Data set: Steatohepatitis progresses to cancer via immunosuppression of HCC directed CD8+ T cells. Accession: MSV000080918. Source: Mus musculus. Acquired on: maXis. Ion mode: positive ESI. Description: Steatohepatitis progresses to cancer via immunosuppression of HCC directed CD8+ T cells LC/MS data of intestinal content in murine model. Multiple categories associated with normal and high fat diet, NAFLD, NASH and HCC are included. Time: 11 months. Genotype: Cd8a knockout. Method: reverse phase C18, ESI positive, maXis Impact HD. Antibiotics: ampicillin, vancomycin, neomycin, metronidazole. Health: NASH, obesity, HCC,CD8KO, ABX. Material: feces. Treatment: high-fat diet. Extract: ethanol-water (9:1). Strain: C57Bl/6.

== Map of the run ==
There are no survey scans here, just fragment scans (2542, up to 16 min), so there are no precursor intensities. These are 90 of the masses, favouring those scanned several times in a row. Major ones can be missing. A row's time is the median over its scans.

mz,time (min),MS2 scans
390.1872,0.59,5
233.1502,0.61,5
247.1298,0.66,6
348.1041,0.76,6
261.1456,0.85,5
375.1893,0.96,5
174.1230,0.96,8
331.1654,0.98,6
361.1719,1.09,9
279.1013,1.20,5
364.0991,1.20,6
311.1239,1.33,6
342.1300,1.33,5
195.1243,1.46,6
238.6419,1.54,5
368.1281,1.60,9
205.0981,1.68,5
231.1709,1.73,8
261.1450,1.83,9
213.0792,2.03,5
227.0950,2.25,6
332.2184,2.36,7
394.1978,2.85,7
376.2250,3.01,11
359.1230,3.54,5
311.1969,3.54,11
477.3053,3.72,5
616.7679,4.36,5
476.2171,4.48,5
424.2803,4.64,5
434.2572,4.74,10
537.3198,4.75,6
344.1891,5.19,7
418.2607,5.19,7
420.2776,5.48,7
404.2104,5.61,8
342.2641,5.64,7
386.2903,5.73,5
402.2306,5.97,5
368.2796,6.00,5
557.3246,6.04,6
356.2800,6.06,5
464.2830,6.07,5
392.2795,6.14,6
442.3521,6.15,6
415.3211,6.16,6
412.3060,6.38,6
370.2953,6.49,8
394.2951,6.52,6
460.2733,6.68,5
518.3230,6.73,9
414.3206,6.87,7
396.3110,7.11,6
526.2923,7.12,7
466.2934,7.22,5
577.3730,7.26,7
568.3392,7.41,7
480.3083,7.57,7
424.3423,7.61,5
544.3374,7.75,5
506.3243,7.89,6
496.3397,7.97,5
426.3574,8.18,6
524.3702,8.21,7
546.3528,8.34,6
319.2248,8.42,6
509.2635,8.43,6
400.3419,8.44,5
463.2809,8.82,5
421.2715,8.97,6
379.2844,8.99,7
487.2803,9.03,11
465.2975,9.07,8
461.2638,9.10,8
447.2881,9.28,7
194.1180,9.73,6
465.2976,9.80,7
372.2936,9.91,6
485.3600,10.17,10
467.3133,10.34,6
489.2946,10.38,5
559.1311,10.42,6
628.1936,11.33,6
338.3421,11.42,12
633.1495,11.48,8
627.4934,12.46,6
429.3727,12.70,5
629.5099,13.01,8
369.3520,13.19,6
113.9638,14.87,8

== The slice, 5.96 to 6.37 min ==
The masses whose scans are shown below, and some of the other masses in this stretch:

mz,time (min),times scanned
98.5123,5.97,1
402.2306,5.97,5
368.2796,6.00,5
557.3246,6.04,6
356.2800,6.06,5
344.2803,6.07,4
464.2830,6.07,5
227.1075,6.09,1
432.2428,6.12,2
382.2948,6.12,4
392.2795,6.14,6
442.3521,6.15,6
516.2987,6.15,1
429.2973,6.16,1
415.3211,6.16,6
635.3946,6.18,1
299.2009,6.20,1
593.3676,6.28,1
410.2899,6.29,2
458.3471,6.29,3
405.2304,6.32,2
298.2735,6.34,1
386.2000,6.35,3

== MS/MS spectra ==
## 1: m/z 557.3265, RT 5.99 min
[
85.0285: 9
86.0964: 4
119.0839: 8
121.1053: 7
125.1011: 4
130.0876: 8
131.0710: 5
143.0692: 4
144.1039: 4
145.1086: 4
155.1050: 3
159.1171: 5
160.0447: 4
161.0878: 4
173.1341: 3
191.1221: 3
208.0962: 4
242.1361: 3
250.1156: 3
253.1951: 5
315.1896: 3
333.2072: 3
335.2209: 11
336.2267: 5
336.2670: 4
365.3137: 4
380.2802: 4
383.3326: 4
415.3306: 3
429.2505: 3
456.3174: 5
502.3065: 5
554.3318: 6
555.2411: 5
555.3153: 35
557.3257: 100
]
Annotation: Low-mass fragments fit 159.1171 C12H15+, 130.0876 C6H12NO2+, 86.0964 C5H12N+.

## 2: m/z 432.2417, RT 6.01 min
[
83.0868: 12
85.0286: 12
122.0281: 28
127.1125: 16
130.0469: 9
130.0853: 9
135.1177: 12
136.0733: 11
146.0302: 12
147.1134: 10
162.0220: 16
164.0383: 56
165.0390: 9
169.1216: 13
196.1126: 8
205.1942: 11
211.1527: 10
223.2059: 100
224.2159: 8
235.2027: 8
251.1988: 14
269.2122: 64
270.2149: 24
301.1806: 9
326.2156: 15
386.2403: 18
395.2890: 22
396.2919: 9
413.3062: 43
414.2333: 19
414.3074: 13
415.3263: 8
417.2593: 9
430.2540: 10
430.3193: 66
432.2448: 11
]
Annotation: C21H38NO6S+; most likely C21H37NO6S as [M+H]+. No structure assigned. Class: Carboxylic acids and derivatives.

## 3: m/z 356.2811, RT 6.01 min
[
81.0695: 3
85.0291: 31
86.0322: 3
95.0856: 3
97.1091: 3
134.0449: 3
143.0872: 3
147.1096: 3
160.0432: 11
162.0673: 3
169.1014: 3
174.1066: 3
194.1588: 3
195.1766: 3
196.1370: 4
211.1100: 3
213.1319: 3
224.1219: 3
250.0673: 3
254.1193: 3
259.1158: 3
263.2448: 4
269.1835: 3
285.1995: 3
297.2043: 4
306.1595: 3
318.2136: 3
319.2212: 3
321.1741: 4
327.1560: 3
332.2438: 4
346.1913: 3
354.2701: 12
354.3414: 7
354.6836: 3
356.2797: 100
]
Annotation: Ion formula C20H38NO4+; adduct and structure open. A better scan would help confirm this.

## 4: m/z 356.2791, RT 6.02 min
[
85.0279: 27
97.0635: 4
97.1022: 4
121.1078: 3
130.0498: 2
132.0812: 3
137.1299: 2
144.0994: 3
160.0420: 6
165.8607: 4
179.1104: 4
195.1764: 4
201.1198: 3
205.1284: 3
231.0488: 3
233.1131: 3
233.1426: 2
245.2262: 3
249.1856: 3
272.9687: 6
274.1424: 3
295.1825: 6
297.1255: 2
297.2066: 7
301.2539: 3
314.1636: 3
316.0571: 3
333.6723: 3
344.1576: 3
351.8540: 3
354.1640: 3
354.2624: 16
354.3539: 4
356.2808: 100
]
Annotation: Mass differences fit C3H9N to 297.2066. Assigned ions: 297.2066 C17H29O4+, 97.0635 C6H9O+, 85.0279 C4H5O2+. Best ion formula, uncertain: C20H38NO4+.

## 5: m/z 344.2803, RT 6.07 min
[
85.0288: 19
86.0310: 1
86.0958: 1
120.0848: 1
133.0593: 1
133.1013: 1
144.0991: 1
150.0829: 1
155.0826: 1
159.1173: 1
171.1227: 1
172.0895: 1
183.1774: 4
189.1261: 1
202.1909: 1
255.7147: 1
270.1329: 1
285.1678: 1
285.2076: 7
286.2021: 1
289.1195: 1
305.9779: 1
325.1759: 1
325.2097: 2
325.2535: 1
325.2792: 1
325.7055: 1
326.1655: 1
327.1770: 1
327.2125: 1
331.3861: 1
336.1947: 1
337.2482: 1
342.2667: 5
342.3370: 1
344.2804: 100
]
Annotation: Ion formula C19H38NO4+; adduct and structure open.

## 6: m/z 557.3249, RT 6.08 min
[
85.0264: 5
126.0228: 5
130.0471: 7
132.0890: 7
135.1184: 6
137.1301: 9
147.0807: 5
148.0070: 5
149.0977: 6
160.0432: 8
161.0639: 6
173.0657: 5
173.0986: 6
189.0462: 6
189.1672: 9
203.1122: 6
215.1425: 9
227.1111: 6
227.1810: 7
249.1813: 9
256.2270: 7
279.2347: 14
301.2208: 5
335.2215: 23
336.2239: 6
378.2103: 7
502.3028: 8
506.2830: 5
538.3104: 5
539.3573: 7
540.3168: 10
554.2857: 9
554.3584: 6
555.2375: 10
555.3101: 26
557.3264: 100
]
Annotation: Best ion formula, uncertain: C28H49N2O7S+. This ion alone may not settle the call.

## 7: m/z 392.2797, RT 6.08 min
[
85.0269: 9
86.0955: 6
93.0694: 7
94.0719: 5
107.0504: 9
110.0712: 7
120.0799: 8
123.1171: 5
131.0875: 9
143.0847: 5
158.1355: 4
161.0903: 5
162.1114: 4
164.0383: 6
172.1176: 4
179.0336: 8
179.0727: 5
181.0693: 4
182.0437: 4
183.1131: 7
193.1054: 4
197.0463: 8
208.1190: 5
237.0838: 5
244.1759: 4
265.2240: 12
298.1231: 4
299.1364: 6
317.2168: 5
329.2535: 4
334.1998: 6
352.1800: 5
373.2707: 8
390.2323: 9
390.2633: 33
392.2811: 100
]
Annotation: Peaks explained: 179.0336 C9H7O4+, 120.0799 C8H10N+, 107.0504 C7H7O+, 93.0694 C7H9+, 86.0955 C5H12N+, 85.0269 C4H5O2+. Best ion formula, uncertain: C23H38NO4+.

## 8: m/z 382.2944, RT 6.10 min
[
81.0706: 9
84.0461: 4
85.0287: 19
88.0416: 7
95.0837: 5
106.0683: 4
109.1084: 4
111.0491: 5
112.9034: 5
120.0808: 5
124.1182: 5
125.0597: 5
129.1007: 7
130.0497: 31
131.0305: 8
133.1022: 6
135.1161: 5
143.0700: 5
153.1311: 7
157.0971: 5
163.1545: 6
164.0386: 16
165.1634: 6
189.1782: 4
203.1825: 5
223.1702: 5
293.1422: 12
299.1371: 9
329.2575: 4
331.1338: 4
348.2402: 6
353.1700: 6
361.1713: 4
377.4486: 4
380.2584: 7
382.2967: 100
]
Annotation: Best ion formula, uncertain: C22H40NO4+.

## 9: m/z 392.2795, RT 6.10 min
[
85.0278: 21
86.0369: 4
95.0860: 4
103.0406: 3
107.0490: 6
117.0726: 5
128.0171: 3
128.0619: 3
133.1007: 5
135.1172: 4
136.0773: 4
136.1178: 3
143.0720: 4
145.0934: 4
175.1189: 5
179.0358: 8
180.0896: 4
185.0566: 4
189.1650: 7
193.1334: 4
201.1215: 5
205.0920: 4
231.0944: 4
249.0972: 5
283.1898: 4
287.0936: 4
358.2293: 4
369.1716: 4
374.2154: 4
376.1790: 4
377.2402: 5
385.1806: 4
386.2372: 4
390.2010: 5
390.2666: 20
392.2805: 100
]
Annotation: Best ion formula, uncertain: C23H38NO4+. A better scan would help confirm this.

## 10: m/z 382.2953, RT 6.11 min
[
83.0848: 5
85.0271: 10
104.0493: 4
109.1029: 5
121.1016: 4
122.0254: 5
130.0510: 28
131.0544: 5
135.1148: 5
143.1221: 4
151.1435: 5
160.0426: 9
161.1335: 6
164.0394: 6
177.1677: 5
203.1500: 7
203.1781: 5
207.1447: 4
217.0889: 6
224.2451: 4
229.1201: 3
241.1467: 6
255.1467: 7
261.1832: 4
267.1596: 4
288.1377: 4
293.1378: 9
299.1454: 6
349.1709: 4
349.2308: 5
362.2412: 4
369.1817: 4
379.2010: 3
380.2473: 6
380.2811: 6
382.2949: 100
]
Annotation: Best ion formula, uncertain: C22H40NO4+. A better scan would help confirm this.

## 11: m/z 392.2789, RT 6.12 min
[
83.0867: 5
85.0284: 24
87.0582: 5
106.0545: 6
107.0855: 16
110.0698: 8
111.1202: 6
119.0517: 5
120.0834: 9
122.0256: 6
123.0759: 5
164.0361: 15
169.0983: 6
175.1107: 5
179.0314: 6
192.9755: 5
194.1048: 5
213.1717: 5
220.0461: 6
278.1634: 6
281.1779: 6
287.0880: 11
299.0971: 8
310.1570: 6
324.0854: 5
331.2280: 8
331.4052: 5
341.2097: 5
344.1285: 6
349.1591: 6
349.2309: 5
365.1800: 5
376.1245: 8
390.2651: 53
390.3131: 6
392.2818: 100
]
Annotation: Best ion formula, uncertain: C23H38NO4+. A better scan would help confirm this.

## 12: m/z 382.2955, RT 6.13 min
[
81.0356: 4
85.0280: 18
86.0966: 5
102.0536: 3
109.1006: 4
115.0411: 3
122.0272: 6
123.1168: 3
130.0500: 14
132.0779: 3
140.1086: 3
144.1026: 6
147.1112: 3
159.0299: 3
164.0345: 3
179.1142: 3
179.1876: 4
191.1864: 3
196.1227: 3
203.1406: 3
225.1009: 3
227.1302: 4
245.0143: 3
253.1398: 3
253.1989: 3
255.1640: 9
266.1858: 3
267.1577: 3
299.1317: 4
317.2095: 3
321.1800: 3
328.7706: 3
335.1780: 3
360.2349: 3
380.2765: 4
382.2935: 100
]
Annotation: Best ion formula, uncertain: C22H40NO4+. A better scan would help confirm this.

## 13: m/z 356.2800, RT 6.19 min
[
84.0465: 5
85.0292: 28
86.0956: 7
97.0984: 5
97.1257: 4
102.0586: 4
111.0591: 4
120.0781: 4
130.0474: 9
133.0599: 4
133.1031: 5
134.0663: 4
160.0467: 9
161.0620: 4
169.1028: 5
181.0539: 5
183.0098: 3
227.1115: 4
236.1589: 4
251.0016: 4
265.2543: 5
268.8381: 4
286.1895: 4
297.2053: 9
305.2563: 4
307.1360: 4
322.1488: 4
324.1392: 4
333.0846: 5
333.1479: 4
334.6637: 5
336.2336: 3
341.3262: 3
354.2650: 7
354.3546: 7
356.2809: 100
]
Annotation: [M+H]+ of CAR 13:1, C20H37NO4 (rule-based lipid annotation).

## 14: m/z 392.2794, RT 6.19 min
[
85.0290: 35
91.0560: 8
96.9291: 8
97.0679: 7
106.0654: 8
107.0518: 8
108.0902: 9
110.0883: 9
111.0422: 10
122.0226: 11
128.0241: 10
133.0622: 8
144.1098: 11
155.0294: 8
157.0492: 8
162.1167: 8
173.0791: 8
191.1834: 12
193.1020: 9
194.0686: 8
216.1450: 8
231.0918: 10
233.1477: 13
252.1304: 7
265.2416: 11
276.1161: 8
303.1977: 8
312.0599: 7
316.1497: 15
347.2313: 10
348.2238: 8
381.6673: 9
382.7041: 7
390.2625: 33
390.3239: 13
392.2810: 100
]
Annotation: Best ion formula, uncertain: C23H38NO4+. A better scan would help confirm this.

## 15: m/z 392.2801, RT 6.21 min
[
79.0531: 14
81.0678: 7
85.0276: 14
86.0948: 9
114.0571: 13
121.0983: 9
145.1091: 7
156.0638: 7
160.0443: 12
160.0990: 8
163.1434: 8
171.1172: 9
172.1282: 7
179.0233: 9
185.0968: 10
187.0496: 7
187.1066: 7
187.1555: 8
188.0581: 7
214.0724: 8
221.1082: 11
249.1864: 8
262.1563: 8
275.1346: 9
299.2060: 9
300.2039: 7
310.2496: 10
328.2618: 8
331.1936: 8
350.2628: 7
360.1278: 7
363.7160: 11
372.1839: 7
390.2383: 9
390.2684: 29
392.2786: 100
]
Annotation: Mass differences fit CH2O2 + H2O to 328.2618. Best ion formula, uncertain: C23H38NO4+. A better scan would help confirm this.

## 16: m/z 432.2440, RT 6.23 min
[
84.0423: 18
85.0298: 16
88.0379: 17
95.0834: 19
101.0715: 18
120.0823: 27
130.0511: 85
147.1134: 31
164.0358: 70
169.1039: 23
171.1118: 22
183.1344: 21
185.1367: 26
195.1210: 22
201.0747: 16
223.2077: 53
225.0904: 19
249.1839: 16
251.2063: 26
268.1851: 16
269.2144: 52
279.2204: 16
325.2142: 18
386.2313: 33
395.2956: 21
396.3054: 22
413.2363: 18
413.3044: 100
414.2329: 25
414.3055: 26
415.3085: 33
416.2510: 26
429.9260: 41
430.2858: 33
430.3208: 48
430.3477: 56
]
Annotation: Mass differences fit H2O to 414.2329. Best ion formula, uncertain: C21H38NO6S+. A better scan would help confirm this.

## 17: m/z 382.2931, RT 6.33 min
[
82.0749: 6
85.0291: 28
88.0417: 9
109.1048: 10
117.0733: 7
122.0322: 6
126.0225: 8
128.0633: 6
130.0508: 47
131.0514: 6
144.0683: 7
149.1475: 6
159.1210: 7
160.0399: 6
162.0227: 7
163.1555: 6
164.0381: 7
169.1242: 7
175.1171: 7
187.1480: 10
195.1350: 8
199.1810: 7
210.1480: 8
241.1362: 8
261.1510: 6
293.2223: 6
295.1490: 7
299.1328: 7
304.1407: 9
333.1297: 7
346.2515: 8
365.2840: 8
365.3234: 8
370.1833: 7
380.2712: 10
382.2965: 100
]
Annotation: Best ion formula, uncertain: C22H40NO4+. A better scan would help confirm this.

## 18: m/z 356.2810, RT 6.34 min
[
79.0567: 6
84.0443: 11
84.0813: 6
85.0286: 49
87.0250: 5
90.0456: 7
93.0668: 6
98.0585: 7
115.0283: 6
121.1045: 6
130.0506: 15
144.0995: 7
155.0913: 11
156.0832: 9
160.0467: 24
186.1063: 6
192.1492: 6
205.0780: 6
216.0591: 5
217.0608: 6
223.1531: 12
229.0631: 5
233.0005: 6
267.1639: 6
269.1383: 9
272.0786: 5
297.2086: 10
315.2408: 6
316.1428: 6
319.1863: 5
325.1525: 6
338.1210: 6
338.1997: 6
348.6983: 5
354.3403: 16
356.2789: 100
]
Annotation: Mass differences fit C3H9N to 297.2086. Best ion formula, uncertain: C20H38NO4+.

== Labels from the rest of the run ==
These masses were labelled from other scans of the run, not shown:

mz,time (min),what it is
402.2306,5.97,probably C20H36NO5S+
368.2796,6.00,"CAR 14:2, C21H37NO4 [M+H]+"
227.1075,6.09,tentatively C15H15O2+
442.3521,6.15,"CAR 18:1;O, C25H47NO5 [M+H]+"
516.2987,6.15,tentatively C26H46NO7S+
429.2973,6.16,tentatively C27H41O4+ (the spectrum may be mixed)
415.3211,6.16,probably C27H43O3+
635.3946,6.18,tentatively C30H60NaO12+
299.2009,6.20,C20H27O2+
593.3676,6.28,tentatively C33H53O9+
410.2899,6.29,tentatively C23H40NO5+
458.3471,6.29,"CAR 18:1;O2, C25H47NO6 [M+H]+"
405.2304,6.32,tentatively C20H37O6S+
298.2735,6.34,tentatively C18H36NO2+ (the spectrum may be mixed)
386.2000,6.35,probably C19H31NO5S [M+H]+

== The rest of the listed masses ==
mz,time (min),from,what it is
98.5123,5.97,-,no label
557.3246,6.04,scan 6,tentatively C28H49N2O7S+
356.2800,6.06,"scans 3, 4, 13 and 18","CAR 13:1, C20H37NO4 [M+H]+"
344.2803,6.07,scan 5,C19H38NO4+
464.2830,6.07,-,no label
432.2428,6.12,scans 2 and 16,probably C21H37NO6S [M+H]+
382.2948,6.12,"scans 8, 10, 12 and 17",tentatively C22H40NO4+
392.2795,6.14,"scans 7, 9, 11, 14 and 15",tentatively C23H38NO4+